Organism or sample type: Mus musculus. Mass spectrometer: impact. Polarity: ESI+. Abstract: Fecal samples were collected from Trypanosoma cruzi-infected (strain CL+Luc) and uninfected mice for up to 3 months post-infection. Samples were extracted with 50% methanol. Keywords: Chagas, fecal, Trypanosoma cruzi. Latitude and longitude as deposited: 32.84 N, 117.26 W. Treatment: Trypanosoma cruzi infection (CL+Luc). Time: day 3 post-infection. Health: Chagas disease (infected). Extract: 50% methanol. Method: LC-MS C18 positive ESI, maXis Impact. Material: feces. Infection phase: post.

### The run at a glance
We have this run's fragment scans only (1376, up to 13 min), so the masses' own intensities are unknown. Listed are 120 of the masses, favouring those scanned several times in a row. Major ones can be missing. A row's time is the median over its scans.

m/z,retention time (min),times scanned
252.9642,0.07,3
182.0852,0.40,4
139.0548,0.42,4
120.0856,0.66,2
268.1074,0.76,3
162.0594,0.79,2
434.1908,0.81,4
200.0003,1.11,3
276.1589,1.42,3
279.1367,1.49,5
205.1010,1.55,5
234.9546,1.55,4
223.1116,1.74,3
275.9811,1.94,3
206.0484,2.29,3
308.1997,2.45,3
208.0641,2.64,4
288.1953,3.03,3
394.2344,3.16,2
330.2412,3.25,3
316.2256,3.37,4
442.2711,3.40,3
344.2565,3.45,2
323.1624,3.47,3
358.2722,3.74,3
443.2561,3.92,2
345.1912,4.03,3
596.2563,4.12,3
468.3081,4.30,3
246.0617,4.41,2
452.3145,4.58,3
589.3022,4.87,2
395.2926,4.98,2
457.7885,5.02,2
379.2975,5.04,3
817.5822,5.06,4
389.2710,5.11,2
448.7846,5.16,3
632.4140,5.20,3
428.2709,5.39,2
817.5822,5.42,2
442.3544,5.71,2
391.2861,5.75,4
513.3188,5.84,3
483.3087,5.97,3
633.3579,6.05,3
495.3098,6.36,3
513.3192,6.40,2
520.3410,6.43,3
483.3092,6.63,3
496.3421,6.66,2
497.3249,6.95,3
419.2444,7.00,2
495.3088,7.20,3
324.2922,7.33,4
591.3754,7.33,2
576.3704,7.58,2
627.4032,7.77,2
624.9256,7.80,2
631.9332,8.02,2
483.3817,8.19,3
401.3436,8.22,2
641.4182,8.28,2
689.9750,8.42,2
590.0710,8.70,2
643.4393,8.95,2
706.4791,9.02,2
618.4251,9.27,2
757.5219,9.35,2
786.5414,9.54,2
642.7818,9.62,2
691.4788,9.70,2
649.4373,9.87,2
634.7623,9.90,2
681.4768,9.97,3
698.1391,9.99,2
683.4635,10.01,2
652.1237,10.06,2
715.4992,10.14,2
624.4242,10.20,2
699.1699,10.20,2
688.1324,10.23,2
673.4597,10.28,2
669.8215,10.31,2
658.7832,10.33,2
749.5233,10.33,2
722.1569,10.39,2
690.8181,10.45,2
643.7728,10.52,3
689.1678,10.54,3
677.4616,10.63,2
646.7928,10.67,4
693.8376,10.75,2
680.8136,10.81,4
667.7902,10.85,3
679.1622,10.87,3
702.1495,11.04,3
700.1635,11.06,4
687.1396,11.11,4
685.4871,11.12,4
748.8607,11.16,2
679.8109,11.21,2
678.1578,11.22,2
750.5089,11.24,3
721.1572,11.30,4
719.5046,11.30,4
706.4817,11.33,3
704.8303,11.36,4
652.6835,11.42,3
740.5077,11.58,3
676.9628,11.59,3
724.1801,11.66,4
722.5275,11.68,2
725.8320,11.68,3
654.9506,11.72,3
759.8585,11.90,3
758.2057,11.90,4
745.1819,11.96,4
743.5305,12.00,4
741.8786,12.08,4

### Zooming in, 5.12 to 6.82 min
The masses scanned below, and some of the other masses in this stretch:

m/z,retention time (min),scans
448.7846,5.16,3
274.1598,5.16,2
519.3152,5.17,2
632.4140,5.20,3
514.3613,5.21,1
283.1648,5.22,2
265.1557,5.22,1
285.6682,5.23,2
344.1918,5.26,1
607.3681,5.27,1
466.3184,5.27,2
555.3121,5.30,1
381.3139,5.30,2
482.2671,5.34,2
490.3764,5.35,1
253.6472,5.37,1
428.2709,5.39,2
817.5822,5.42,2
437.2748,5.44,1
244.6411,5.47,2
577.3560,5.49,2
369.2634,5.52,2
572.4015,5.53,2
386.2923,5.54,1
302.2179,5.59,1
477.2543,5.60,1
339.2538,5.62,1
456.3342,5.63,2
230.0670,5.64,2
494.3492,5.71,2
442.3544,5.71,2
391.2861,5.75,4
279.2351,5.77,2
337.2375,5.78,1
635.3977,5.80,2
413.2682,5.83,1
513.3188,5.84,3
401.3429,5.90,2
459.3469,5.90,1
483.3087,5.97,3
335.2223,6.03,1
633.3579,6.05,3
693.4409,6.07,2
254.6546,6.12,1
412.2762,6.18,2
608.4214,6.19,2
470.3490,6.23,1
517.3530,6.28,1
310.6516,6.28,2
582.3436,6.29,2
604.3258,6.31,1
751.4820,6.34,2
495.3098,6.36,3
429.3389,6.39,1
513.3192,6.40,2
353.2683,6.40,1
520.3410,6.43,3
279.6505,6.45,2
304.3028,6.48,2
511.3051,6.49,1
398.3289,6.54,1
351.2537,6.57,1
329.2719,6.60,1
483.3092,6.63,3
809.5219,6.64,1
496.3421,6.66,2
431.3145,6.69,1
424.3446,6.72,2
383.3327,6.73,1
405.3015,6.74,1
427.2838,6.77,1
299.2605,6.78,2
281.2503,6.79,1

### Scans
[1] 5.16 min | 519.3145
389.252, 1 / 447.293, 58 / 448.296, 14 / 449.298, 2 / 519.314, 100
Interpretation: Likely formula C24H48O10 ([M+Na]+, ion C24H48NaO10+). Likely class: Carboxylic acids and derivatives.
Candidates for C24H48O10 [M+Na]+, with the chance of each: CC(O)COC(C)COC(C)COC(C)COC(C)COC(C)COC(C)COCCC(=O)O, p=0.22; CC(O)COC(C)COC(C)COC(C)COC(C)COC(C)COC(C)COC(C)C(=O)O (in silico), p=0.04; CCCCCCCOCCOCCOCCOCCOCCOCCOCCOCCC(=O)O, p=0.03; CC(CO)OCC(C)OCC(C)OCC(C)OCC(C)OCC(C)OCC(C)OCCC(=O)O (in silico), p=0.03; other, p=0.68
Peak formulas, by exact mass: 447.293 C21H44NaO8+ loss of C3H4O2; 519.314 C24H48NaO10+ precursor

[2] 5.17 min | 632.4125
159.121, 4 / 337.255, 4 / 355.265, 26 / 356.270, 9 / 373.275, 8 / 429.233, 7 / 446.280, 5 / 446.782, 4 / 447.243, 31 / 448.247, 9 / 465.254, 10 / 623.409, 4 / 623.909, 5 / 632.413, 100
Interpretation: Candidate ion formulas, none certain: C36H58NO8+, score 0.37.

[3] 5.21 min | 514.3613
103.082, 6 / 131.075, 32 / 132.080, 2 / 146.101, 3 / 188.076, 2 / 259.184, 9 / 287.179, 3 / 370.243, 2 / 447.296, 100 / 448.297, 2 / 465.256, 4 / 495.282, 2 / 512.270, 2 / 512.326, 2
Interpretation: Comes out with scan 1, and the two masses fit one molecule, C24H48O10, as [M+Na]+ there and [M+NH4]+ here. That would make the ion C24H52NO10+.
Peak formulas, by exact mass: 447.296 C23H43O8+

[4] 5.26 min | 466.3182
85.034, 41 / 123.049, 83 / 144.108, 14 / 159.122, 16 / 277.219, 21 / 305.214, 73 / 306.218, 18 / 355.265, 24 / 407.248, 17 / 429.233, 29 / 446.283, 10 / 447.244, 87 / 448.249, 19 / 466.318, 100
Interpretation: The ion is C26H44NO6+. Much of the strong signal is not assigned to this ion.

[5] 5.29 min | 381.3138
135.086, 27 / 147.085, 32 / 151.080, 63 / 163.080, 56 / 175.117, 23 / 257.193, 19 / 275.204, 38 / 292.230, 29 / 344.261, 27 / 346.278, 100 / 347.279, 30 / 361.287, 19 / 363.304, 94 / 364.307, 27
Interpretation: Tentative composition C22H41N2O3+. This scan alone may not settle the call. Much of the strong signal is not assigned to this ion.

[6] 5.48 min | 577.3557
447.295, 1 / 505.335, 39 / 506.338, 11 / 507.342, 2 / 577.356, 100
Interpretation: Likely formula C27H54O11 ([M+Na]+, ion C27H54NaO11+). Likely class: Organooxygen compounds. This ion alone may not settle the call.
Peak formulas, by exact mass: 505.335 C24H50NaO9+ loss of C3H4O2; 577.356 C27H54NaO11+ precursor

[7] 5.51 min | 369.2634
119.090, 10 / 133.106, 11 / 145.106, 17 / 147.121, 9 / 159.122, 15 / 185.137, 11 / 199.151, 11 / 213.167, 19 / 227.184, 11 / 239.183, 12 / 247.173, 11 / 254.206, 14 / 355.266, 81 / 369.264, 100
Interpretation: Tentative composition C21H37O5+. This ion alone may not settle the call.

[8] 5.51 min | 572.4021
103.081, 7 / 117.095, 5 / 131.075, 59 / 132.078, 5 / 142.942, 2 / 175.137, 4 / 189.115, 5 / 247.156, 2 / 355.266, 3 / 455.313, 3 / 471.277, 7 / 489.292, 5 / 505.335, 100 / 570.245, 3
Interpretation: Appears at about the same time as scan 6, and together they fit one molecule, C27H54O11, as [M+Na]+ there and [M+NH4]+ here. So this ion is probably C27H58NO11+.
Peak formulas, by exact mass: 189.115 C9H17O4+; 505.335 C26H49O9+

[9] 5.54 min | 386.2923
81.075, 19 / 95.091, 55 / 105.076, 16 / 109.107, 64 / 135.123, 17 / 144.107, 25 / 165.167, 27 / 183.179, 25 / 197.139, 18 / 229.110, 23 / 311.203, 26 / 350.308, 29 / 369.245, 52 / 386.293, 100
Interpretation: Tentative composition C21H40NO5+. This scan alone may not settle the call. Much of the strong signal is not assigned to this ion.

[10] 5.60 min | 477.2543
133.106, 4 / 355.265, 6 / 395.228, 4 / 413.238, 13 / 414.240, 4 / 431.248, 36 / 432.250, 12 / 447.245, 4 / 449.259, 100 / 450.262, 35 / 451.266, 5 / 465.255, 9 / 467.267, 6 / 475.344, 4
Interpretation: Mass differences fit CO to 449.259, CH2O2 to 431.248, CH2O2 + H2O to 413.238.

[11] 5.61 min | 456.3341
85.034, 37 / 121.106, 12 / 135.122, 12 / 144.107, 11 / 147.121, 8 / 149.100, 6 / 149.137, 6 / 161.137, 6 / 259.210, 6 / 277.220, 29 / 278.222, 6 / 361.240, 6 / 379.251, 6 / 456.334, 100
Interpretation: Tentative composition C25H46NO6+.

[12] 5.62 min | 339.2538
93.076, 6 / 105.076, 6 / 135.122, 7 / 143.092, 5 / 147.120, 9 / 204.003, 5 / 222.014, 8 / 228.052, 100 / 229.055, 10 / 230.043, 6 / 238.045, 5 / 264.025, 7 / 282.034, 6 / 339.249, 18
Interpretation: The ion is C18H36NaO4+. This ion alone may not settle the call. Much of the strong signal is not assigned to this ion.

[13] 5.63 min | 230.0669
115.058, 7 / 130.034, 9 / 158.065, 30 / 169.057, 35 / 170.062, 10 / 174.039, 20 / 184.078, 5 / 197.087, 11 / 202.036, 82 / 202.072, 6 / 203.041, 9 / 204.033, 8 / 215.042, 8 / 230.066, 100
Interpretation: Candidate ion formulas, none certain: C10H16NOS2+, score 0.20. Mass differences fit C2H4 to 202.036.

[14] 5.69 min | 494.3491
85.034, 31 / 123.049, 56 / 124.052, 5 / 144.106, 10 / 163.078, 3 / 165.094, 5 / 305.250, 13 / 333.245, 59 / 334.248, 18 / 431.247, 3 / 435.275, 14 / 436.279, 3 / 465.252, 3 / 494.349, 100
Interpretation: Tentative composition C28H48NO6+. This scan alone may not settle the call.

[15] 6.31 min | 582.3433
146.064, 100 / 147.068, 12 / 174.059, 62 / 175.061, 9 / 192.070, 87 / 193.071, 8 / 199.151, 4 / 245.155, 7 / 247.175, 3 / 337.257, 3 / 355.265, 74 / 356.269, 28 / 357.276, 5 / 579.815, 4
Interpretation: The ion is C34H48NO7+. This scan alone may not settle the call.

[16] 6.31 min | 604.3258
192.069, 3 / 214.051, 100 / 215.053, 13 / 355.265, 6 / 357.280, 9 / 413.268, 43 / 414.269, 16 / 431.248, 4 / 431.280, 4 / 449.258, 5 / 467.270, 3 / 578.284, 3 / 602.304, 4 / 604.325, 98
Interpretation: Tentative composition C34H47NNaO7+.
Candidates for C34H47NO7 [M+Na]+, with the chance of each: CC(CCC(=O)O)C1CCC2C3C(O)CC4CC(OC(=O)CC5C(=O)Nc6ccccc65)CCC4(C)C3CC(O)C12C (in silico), p=0.23; other, p=0.77

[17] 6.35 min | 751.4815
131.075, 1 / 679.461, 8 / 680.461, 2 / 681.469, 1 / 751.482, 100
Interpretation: Tentative composition C36H72NaO14+. This ion alone may not settle the call.

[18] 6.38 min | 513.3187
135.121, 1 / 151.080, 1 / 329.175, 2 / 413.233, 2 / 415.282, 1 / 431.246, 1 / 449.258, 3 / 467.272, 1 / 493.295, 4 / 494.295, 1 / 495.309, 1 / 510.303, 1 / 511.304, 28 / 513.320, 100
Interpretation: Candidate ion formulas, none certain: C30H45N2O3S+, score 0.11.

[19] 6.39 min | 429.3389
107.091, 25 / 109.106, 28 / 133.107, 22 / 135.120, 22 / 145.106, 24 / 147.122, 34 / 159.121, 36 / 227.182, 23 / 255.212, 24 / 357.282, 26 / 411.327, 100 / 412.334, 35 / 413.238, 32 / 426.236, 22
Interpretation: The ion is C28H45O3+. This scan alone may not settle the call. Much of the strong signal is not assigned to this ion.

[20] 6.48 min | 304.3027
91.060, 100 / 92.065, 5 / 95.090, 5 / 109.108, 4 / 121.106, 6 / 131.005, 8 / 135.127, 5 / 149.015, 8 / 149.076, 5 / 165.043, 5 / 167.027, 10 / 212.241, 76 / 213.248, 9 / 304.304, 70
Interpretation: Tentative composition C21H38N+. This scan alone may not settle the call. Much of the strong signal is not assigned to this ion.

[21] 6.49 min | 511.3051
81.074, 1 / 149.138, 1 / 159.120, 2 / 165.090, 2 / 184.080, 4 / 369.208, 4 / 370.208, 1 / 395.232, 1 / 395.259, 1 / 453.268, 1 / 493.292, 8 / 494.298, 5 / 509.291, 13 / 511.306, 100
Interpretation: Tentative composition C29H44NaO6+. This scan alone may not settle the call.

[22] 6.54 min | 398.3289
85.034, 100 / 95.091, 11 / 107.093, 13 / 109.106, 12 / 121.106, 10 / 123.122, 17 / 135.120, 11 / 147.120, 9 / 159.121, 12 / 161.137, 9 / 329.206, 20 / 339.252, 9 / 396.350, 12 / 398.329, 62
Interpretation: Tentative composition C23H44NO4+. Much of the strong signal is not assigned to this ion.

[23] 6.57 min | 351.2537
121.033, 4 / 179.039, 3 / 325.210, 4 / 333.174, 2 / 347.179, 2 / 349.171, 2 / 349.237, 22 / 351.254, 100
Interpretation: The ion is C19H36NaO4+. This ion alone may not settle the call.

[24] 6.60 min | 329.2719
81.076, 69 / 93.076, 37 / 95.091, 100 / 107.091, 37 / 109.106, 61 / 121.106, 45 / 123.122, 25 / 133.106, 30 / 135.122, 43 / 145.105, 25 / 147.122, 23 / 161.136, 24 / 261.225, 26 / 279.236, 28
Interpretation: The ion is C19H37O4+. Much of the strong signal is not assigned to this ion.

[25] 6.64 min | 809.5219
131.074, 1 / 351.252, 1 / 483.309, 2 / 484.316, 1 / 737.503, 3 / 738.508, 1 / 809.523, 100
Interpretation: Tentative composition C39H78NaO15+. This ion alone may not settle the call.

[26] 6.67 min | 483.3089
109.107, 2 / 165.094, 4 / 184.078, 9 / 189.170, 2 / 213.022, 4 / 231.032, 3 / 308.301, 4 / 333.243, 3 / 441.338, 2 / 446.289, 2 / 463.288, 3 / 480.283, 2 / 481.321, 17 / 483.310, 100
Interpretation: The ion is C28H44NaO5+. This ion alone may not settle the call.

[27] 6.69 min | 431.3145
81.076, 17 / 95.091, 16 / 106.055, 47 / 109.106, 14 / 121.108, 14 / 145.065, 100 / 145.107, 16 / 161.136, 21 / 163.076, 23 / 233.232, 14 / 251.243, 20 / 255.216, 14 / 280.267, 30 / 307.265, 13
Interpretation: The ion is C22H43N2O6+. This scan alone may not settle the call. Much of the strong signal is not assigned to this ion.

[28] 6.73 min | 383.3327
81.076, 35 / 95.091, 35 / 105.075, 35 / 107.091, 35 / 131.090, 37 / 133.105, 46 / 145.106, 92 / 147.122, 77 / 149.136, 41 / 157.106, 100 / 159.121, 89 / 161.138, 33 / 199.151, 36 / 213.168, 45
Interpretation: The ion is C27H43O+. Much of the strong signal is not assigned to this ion.

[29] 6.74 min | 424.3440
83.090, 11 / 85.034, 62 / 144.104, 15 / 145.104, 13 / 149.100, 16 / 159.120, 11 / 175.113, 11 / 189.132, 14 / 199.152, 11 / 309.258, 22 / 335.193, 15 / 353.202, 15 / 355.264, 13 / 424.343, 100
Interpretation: Tentative composition C25H46NO4+. This scan alone may not settle the call. Much of the strong signal is not assigned to this ion.

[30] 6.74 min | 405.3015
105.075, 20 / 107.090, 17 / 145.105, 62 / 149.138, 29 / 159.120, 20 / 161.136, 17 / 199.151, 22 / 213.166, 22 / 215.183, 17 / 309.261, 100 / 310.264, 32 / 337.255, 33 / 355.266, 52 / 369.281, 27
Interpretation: The ion is C25H41O4+. This scan alone may not settle the call.

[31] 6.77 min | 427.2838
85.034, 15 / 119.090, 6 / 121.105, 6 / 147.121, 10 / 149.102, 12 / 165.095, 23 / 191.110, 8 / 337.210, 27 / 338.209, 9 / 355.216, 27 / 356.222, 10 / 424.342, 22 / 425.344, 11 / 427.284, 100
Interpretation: Tentative composition C25H40NaO4+. This ion alone may not settle the call. Much of the strong signal is not assigned to this ion.

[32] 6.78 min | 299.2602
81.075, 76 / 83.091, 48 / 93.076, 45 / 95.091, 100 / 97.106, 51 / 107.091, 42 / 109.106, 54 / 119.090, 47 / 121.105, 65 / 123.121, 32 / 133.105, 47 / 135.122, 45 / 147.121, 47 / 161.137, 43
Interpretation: Tentative composition C18H35O3+. This scan alone may not settle the call. Much of the strong signal is not assigned to this ion.

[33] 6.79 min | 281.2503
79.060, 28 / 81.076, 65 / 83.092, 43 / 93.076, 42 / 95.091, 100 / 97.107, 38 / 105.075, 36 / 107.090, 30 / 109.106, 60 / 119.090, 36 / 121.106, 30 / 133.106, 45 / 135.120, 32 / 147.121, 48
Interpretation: Tentative composition C18H33O2+. This scan alone may not settle the call. Much of the strong signal is not assigned to this ion.

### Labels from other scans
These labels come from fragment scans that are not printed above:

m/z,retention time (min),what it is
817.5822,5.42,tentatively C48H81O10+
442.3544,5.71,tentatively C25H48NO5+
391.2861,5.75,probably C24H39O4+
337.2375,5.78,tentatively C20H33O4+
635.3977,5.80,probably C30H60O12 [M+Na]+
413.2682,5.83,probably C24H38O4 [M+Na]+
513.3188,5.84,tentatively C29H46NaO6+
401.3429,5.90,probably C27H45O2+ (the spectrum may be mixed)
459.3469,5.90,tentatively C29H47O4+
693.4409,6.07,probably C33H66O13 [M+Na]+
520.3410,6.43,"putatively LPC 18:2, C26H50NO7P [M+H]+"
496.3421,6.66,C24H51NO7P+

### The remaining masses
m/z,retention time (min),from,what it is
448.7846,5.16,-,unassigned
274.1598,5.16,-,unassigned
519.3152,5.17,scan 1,probably C24H48O10 [M+Na]+
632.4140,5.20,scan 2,unassigned
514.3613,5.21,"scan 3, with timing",probably [M+NH4]+ of the molecule that gives 519.3152 (C24H48O10)
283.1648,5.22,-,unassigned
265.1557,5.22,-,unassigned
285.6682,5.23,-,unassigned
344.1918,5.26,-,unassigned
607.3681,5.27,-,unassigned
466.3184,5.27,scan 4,probably C26H44NO6+ (the spectrum may be mixed)
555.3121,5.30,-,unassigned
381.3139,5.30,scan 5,tentatively C22H41N2O3+ (the spectrum may be mixed)
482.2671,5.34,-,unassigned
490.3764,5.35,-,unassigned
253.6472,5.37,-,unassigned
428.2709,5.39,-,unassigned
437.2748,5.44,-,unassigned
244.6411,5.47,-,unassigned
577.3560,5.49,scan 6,probably C27H54O11 [M+Na]+
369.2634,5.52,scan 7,tentatively C21H37O5+
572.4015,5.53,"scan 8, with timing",probably [M+NH4]+ of the molecule that gives 577.3560 (C27H54O11)
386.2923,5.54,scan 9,tentatively C21H40NO5+ (the spectrum may be mixed)
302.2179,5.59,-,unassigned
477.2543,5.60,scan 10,unassigned
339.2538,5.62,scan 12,probably C18H36NaO4+ (the spectrum may be mixed)
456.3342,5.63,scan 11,tentatively C25H46NO6+
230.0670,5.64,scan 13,unassigned
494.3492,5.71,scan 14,tentatively C28H48NO6+
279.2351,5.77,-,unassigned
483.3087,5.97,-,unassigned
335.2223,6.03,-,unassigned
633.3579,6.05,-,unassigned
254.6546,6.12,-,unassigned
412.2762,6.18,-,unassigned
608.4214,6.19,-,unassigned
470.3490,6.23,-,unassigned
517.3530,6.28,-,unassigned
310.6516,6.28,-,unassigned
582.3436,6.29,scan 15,probably C34H48NO7+
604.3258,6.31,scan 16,tentatively C34H47NNaO7+
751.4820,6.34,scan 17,tentatively C36H72NaO14+
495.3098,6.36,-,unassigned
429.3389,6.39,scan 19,probably C28H45O3+ (the spectrum may be mixed)
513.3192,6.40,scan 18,unassigned
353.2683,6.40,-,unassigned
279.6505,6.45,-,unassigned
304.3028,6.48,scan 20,tentatively C21H38N+ (the spectrum may be mixed)
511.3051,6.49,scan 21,tentatively C29H44NaO6+
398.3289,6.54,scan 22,tentatively C23H44NO4+ (the spectrum may be mixed)
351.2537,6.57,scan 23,probably C19H36NaO4+
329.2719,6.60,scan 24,probably C19H37O4+ (the spectrum may be mixed)
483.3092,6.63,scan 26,probably C28H44NaO5+
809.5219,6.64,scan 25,tentatively C39H78NaO15+
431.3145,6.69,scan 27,probably C22H43N2O6+ (the spectrum may be mixed)
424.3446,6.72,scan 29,tentatively C25H46NO4+ (the spectrum may be mixed)
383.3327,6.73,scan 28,probably C27H43O+ (the spectrum may be mixed)
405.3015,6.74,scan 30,probably C25H41O4+
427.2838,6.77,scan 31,tentatively C25H40NaO4+ (the spectrum may be mixed)
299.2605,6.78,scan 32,tentatively C18H35O3+ (the spectrum may be mixed)
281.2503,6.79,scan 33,tentatively C18H33O2+ (the spectrum may be mixed)

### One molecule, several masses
- At 5.17 min, 2 masses probably come from one molecule, C24H48O10: 519.3152 [M+Na]+ and 514.3613 [M+NH4]+.
- At 5.49 min, 2 masses probably come from one molecule, C27H54O11: 577.3560 [M+Na]+ and 572.4015 [M+NH4]+.